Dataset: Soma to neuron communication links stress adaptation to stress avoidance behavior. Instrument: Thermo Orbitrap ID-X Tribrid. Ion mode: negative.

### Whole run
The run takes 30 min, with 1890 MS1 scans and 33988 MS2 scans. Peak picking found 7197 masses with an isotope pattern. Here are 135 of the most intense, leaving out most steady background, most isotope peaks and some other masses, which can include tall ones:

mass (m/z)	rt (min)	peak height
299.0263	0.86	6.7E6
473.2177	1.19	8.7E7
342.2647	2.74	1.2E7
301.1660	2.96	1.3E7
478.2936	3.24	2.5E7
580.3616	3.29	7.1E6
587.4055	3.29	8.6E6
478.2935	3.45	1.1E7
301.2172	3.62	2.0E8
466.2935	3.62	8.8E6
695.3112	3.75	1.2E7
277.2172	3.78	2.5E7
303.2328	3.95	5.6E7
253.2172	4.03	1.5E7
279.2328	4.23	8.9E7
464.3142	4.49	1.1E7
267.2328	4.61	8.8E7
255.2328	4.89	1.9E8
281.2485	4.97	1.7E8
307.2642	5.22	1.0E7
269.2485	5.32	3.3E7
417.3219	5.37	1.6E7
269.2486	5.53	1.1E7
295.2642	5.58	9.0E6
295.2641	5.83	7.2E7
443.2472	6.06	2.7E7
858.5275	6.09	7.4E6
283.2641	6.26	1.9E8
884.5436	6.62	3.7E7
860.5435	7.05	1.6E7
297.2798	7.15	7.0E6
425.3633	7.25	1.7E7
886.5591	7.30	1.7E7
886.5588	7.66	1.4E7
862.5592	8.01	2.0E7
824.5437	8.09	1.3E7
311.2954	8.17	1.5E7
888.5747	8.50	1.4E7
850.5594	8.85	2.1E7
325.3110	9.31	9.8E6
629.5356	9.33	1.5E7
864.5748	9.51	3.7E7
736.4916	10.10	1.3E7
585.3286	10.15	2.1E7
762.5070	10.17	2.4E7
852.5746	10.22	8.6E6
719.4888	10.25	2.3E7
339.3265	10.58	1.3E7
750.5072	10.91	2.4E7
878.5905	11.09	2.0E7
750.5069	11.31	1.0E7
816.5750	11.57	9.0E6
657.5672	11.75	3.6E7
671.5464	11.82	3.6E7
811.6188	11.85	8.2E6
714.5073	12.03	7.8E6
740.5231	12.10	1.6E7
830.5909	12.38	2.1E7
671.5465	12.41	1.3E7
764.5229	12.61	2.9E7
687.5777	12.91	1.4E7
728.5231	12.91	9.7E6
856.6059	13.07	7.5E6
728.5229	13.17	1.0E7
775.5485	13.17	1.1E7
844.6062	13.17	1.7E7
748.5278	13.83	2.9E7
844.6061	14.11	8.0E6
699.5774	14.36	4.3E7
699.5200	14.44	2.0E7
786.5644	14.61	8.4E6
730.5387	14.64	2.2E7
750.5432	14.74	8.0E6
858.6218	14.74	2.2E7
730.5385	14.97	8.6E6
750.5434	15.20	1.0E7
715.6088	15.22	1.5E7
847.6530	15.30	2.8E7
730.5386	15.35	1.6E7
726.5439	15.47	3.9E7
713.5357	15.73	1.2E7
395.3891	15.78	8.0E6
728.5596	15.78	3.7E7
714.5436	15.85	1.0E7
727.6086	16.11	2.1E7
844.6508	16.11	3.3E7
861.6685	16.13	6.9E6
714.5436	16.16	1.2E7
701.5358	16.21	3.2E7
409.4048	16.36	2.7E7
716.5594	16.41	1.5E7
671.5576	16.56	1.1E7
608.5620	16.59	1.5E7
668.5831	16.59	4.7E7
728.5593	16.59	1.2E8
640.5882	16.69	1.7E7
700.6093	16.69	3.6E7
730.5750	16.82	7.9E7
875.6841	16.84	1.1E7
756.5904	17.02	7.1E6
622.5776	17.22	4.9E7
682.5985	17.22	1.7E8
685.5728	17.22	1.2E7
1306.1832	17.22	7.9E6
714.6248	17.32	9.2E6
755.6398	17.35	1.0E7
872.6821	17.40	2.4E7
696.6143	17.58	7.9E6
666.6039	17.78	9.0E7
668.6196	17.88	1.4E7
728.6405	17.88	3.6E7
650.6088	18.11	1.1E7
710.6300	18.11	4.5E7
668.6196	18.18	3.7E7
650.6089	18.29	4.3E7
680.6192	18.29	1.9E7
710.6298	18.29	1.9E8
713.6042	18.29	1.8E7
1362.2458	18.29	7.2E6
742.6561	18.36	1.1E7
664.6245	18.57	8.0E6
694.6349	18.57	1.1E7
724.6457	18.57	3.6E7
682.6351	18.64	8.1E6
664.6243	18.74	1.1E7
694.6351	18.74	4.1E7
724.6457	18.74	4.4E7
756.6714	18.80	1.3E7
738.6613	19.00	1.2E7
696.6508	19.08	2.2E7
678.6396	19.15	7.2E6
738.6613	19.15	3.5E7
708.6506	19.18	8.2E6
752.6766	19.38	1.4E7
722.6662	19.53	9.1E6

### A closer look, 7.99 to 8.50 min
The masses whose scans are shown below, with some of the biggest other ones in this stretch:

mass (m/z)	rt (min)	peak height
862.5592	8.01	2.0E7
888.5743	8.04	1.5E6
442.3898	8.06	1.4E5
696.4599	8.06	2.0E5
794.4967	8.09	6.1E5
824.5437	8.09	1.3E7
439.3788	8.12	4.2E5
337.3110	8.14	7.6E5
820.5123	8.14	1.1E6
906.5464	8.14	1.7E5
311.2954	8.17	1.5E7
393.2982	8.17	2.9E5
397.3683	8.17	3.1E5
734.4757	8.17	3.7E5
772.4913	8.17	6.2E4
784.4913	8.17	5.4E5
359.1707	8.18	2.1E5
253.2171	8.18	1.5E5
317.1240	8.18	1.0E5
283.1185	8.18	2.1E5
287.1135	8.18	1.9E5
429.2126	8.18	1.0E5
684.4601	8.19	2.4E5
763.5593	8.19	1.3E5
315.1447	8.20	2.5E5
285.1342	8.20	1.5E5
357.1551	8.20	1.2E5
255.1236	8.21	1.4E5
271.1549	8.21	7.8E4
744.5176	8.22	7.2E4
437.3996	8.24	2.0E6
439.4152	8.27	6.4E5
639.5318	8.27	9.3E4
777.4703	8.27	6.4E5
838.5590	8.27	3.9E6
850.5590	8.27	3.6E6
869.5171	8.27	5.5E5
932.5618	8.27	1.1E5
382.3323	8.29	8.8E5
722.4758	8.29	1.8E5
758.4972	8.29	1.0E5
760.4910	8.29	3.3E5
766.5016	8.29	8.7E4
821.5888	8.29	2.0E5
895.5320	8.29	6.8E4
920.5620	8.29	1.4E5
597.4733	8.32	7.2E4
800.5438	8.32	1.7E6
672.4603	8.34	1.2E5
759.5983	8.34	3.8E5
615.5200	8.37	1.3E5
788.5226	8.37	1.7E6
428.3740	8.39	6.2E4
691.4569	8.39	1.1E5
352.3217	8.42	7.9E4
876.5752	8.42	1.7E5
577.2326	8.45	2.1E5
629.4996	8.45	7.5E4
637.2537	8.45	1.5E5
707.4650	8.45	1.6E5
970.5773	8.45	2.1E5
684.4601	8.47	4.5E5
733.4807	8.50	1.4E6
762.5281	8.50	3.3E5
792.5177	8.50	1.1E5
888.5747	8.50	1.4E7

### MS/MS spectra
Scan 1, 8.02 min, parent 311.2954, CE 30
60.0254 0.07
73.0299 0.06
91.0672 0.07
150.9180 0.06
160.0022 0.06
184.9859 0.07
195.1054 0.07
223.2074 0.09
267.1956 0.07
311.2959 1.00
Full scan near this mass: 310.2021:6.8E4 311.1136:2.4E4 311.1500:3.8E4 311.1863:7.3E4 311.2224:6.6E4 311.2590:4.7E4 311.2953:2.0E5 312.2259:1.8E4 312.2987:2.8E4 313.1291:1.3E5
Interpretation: Tentative composition C20H39O2-. Possibly formed in the source. The spectrum may be mixed.

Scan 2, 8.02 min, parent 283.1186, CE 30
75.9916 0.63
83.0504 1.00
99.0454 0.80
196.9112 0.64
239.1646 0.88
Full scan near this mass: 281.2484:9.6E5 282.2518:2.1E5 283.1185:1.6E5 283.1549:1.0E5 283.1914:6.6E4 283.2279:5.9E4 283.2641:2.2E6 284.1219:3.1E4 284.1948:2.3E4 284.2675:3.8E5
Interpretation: Composition C14H19O6-; not identified further. This scan alone may not settle the call. The spectrum may be mixed.

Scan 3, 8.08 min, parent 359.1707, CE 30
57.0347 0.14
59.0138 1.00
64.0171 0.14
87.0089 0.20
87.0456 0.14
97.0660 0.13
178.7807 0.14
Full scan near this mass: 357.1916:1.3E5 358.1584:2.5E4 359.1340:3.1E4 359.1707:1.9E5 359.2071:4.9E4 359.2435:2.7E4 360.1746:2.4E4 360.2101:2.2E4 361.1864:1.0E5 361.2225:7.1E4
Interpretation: Composition C17H27O8-; not identified further. Confidence 0.99.
Annotated peaks: 57.0347 = C3H5O-; 59.0138 = C2H3O2-; 87.0089 = C3H3O3-; 87.0456 = C4H7O2-; 97.0660 = C6H9O-

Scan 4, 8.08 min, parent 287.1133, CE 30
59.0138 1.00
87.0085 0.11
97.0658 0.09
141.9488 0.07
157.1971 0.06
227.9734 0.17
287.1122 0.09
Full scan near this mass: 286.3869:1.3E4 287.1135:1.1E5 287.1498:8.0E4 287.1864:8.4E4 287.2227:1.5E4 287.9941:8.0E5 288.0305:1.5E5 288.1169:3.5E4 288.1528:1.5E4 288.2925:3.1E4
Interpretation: Tentative composition C13H19O7-. Confidence 0.56. The spectrum may be mixed.
Annotated peaks: 59.0138 = C2H3O2-; 87.0085 = C3H3O3-; 97.0658 = C6H9O- loss of C7H10O6; 287.1122 = C13H19O7- precursor

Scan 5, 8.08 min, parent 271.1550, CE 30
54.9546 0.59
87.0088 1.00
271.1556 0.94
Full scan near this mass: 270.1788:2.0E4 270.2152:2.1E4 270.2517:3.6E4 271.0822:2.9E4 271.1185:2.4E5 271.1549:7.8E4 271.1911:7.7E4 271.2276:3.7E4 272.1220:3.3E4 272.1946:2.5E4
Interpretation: Composition C14H23O5-; not identified further. This scan alone may not settle the call. Confidence 0.97. The spectrum may be mixed.
Annotated peaks: 87.0088 = C3H3O3- loss of C11H20O2; 271.1556 = C14H23O5- precursor

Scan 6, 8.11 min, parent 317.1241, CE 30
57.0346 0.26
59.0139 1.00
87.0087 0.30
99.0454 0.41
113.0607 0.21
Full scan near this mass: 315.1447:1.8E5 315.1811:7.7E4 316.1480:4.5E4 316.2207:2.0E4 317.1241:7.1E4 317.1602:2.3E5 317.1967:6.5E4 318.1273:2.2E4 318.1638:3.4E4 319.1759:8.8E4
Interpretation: Tentative composition C14H21O8-. Confidence 0.57. The spectrum may be mixed.
Annotated peaks: 57.0346 = C3H5O-; 59.0139 = C2H3O2-; 87.0087 = C3H3O3-; 99.0454 = C5H7O2-; 113.0607 = C6H9O2-

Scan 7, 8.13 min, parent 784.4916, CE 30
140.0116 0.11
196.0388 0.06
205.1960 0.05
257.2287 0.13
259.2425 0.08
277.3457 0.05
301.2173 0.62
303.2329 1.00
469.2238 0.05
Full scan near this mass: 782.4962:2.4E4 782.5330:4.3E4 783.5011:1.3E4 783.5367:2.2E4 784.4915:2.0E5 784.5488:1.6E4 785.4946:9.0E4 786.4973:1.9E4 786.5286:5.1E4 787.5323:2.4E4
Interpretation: Lipid: PE 20:4_20:5 (C45H72NO8P, [M-H]-). Double-bond positions are not determined.
Annotated peaks: 140.0116 = C2H7NO4P-; 196.0388 = C5H11NO5P-; 205.1960 = C15H25-; 259.2425 = C19H31-; 301.2173 = C20H29O2-; 303.2329 = C20H31O2-

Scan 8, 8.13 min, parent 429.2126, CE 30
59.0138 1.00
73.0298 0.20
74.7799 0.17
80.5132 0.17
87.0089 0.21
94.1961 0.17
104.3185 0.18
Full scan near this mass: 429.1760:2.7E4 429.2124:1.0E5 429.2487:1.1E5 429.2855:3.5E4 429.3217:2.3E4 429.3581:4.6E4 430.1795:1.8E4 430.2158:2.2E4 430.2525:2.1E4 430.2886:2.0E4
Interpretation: Composition C21H33O9-; not identified further. Confidence 0.99. The spectrum may be mixed.
Annotated peaks: 59.0138 = C2H3O2-; 73.0298 = C3H5O2-; 87.0089 = C3H3O3-

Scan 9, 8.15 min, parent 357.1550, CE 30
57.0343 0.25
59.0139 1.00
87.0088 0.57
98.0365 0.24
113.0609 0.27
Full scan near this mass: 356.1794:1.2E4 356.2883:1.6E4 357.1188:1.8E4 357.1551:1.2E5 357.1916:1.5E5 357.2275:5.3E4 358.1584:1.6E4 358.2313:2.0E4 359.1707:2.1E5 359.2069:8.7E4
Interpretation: Tentative composition C17H25O8-. Confidence 0.62. The spectrum may be mixed.
Annotated peaks: 57.0343 = C3H5O-; 59.0139 = C2H3O2-; 87.0088 = C3H3O3-; 113.0609 = C6H9O2-

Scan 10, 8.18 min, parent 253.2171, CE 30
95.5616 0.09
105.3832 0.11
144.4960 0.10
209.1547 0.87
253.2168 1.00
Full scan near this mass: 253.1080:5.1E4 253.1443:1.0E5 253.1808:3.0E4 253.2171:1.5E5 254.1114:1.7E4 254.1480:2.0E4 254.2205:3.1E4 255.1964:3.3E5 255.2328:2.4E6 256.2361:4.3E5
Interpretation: Ion C16H29O2-, likely [M-H]- of C16H30O2; structure open. This scan alone may not settle the call. Confidence 0.76. The spectrum may be mixed.
Annotated peaks: 209.1547 = C13H21O2- loss of C3H8; 253.2168 = C16H29O2- precursor

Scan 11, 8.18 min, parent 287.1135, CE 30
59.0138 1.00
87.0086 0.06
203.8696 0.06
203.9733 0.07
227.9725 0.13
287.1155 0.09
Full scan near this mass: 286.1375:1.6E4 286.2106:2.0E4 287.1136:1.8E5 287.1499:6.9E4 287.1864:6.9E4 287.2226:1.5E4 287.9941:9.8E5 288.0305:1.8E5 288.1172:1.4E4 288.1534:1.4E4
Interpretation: Tentative composition C13H19O7-. Confidence 0.56.
Annotated peaks: 59.0138 = C2H3O2-; 87.0086 = C3H3O3-; 287.1155 = C13H19O7- precursor

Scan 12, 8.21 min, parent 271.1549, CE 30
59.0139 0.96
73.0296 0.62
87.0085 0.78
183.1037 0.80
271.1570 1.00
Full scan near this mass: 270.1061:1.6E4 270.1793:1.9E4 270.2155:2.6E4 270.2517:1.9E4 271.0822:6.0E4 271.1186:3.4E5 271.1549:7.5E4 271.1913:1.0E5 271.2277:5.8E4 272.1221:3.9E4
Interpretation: Tentative composition C14H23O5-. Confidence 0.62. The spectrum may be mixed.
Annotated peaks: 59.0139 = C2H3O2-; 73.0296 = C3H5O2- loss of C11H18O3; 87.0085 = C3H3O3- loss of C11H20O2; 271.1570 = C14H23O5- precursor

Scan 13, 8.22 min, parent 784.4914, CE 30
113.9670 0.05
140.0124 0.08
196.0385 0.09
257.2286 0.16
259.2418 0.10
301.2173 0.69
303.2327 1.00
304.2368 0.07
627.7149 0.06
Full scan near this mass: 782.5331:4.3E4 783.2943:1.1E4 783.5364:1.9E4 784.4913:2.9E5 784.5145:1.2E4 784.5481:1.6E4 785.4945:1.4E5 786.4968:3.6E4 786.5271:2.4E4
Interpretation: Lipid: PE 20:4_20:5 (C45H72NO8P, [M-H]-).
Annotated peaks: 140.0124 = C2H7NO4P-; 196.0385 = C5H11NO5P-; 301.2173 = C20H29O2-; 303.2327 = C20H31O2-

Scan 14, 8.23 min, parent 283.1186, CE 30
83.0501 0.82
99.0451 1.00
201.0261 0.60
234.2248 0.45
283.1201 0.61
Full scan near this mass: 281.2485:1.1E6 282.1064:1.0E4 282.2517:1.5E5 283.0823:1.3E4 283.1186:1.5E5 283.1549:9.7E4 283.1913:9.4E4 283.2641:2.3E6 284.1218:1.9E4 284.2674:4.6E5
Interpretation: Tentative composition C14H19O6-. This scan alone may not settle the call. Confidence 0.88. The spectrum may be mixed.
Annotated peaks: 83.0501 = C5H7O-; 99.0451 = C5H7O2- loss of C9H12O4; 283.1201 = C14H19O6- precursor

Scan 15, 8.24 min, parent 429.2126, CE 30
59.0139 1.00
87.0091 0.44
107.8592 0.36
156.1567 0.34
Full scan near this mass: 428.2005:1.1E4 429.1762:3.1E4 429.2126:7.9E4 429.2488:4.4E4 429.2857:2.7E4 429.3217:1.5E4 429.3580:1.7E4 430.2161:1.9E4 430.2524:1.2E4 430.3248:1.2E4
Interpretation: Tentative composition C21H33O9-. Confidence 0.82. The spectrum may be mixed.
Annotated peaks: 59.0139 = C2H3O2-; 87.0091 = C3H3O3-

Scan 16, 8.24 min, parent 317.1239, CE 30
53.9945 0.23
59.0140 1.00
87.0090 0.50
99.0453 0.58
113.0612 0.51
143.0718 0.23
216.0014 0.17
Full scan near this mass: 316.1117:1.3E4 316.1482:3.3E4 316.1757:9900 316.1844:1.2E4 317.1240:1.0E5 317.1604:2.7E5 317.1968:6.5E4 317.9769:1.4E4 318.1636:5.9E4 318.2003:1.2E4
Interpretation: Composition C14H21O8-; not identified further. This scan alone may not settle the call. Confidence 0.93. The spectrum may be mixed.
Annotated peaks: 59.0140 = C2H3O2-; 87.0090 = C3H3O3-; 99.0453 = C5H7O2-; 113.0612 = C6H9O2-; 143.0718 = C7H11O3- loss of C7H10O5

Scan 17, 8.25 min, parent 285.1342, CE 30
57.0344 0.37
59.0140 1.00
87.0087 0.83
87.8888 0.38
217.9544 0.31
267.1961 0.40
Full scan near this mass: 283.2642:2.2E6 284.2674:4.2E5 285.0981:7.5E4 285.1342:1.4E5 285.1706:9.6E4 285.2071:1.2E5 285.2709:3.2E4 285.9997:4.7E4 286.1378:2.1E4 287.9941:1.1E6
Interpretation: Tentative composition C14H21O6-. Confidence 0.57. The spectrum may be mixed.
Annotated peaks: 57.0344 = C3H5O-; 59.0140 = C2H3O2-; 87.0087 = C3H3O3- loss of C11H18O3

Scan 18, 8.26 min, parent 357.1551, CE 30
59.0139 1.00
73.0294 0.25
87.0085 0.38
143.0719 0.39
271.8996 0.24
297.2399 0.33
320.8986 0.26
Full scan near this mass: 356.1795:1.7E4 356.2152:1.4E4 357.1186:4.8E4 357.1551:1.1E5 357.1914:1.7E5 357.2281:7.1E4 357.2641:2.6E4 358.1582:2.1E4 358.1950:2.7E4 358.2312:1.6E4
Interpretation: Composition C17H25O8-; not identified further. Confidence 0.98.
Annotated peaks: 59.0139 = C2H3O2-; 73.0294 = C3H5O2-; 87.0085 = C3H3O3-; 143.0719 = C7H11O3-

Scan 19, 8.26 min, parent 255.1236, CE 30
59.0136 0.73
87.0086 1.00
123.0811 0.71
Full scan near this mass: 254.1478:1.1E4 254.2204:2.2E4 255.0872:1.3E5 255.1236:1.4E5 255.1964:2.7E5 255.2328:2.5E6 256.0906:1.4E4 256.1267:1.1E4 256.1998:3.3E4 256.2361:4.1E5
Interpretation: Composition C13H19O5-; not identified further. Confidence 0.99.
Annotated peaks: 59.0136 = C2H3O2- loss of C11H16O3; 87.0086 = C3H3O3- loss of C10H16O2; 123.0811 = C8H11O- loss of C5H8O4

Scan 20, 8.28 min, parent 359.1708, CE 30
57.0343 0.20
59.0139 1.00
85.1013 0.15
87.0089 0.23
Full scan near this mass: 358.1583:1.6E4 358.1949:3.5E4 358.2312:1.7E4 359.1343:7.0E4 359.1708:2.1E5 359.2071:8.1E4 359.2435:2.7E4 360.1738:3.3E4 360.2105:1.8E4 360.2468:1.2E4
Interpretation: Composition C17H27O8-; not identified further. Confidence 0.99.
Annotated peaks: 57.0343 = C3H5O-; 59.0139 = C2H3O2-; 85.1013 = C6H13-; 87.0089 = C3H3O3-

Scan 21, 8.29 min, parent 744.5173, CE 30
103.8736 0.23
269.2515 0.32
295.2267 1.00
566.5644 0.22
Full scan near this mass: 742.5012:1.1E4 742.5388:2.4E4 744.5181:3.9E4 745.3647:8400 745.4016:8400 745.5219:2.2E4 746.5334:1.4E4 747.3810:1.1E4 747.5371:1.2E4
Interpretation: Tentative composition C40H75NO9P-.

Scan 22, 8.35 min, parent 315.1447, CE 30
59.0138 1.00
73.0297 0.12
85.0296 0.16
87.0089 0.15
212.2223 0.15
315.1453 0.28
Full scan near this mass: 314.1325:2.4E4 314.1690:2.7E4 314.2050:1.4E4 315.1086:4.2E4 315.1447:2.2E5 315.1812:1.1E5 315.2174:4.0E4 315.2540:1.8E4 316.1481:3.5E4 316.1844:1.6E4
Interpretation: Tentative composition C15H23O7-. Confidence 0.75.
Annotated peaks: 59.0138 = C2H3O2-; 73.0297 = C3H5O2-; 85.0296 = C4H5O2-; 87.0089 = C3H3O3-; 315.1453 = C15H23O7- precursor

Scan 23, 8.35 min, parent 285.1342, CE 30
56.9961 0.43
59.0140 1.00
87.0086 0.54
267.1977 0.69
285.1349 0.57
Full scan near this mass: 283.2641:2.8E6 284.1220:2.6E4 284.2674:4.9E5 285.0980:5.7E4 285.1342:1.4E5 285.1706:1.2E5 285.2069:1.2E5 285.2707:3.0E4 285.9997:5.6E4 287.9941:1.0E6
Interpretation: Tentative composition C14H21O6-. This scan alone may not settle the call. Confidence 0.88. The spectrum may be mixed.
Annotated peaks: 59.0140 = C2H3O2-; 87.0086 = C3H3O3- loss of C11H18O3; 285.1349 = C14H21O6- precursor

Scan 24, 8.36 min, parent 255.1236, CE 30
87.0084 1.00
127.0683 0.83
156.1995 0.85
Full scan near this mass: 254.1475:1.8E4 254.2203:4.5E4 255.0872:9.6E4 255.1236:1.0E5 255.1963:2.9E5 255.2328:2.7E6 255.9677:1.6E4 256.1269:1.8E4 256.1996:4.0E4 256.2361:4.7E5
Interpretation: Tentative composition C13H19O5-. The spectrum may be mixed.

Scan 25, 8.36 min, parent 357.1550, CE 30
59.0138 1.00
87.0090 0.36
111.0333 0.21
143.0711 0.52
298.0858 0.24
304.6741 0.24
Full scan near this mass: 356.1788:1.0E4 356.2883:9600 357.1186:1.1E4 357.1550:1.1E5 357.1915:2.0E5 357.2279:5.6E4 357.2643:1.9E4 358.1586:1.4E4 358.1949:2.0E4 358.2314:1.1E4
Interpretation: Composition C17H25O8-; not identified further. Confidence 0.96.
Annotated peaks: 59.0138 = C2H3O2-; 87.0090 = C3H3O3-; 143.0711 = C7H11O3-

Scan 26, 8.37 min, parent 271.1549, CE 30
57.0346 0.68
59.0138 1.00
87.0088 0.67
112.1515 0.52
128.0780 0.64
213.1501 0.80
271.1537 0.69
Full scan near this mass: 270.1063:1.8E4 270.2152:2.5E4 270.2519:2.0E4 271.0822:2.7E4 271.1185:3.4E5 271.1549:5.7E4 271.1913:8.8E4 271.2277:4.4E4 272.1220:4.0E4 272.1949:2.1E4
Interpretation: Tentative composition C14H23O5-. Confidence 0.62. The spectrum may be mixed.
Annotated peaks: 57.0346 = C3H5O-; 59.0138 = C2H3O2-; 87.0088 = C3H3O3- loss of C11H20O2; 213.1501 = C12H21O3- loss of C2H2O2; 271.1537 = C14H23O5- precursor

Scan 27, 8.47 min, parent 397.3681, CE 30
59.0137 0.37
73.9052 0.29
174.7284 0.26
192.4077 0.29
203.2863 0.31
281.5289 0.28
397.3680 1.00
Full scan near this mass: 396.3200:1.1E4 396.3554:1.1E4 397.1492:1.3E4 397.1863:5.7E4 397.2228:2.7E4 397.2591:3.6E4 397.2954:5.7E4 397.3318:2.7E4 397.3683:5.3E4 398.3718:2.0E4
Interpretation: Composition C25H49O3-; not identified further. This scan alone may not settle the call. Some main peaks are unassigned, so the spectrum may be mixed. The spectrum may be mixed.

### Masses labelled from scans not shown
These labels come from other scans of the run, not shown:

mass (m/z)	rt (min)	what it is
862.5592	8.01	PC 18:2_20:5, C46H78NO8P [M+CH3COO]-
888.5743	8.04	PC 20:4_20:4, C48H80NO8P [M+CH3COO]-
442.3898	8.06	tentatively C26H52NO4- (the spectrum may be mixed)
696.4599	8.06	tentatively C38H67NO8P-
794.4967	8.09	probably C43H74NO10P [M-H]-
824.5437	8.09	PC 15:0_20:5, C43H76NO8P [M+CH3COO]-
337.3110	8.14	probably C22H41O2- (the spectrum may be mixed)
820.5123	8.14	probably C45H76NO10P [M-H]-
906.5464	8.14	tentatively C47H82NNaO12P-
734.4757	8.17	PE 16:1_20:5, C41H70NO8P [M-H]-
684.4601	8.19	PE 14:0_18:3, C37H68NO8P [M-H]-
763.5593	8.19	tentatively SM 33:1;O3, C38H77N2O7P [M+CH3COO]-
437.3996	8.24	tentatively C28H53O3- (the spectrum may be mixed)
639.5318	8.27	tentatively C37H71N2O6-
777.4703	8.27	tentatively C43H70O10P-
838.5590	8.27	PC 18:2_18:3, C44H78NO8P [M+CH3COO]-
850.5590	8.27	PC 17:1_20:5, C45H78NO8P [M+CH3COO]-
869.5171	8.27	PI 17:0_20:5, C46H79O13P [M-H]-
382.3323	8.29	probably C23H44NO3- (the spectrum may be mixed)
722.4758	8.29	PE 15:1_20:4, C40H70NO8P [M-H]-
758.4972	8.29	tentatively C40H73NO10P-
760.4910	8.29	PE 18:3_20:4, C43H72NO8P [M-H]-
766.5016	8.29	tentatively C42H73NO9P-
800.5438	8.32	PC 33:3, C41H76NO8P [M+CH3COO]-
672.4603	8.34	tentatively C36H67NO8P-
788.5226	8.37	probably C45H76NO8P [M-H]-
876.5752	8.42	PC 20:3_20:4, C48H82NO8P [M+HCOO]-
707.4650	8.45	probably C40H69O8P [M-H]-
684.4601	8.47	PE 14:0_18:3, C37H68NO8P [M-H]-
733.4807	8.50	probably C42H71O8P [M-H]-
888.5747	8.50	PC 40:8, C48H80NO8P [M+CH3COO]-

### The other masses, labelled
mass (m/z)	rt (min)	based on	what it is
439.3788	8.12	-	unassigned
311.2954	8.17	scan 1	tentatively C20H39O2- (the spectrum may be mixed)
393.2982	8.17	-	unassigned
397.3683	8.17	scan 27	probably C25H49O3- (the spectrum may be mixed)
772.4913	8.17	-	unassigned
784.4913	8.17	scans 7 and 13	PE 20:4_20:5, C45H72NO8P [M-H]-
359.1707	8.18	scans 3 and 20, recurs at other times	C17H27O8- (perhaps background, or a peak's tail)
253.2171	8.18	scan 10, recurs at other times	probably C16H30O2 [M-H]- (the spectrum may be mixed) (perhaps background, or a peak's tail)
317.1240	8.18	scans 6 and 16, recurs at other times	tentatively C14H21O8- (the spectrum may be mixed) (perhaps background, or a peak's tail)
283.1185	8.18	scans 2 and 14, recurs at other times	probably C14H19O6- (the spectrum may be mixed) (perhaps background, or a peak's tail)
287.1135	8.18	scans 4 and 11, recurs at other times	tentatively C13H19O7- (the spectrum may be mixed) (perhaps background, or a peak's tail)
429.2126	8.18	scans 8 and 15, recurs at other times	C21H33O9- (the spectrum may be mixed) (perhaps background, or a peak's tail)
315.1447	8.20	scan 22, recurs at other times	tentatively C15H23O7- (perhaps background, or a peak's tail)
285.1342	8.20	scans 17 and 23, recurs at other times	tentatively C14H21O6- (the spectrum may be mixed) (perhaps background, or a peak's tail)
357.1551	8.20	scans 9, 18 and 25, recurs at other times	tentatively C17H25O8- (the spectrum may be mixed) (perhaps background, or a peak's tail)
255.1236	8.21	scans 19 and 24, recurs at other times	C13H19O5- (perhaps background, or a peak's tail)
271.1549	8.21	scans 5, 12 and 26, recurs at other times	probably C14H23O5- (the spectrum may be mixed) (perhaps background, or a peak's tail)
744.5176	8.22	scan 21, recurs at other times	tentatively C40H75NO9P- (perhaps background, or a peak's tail)
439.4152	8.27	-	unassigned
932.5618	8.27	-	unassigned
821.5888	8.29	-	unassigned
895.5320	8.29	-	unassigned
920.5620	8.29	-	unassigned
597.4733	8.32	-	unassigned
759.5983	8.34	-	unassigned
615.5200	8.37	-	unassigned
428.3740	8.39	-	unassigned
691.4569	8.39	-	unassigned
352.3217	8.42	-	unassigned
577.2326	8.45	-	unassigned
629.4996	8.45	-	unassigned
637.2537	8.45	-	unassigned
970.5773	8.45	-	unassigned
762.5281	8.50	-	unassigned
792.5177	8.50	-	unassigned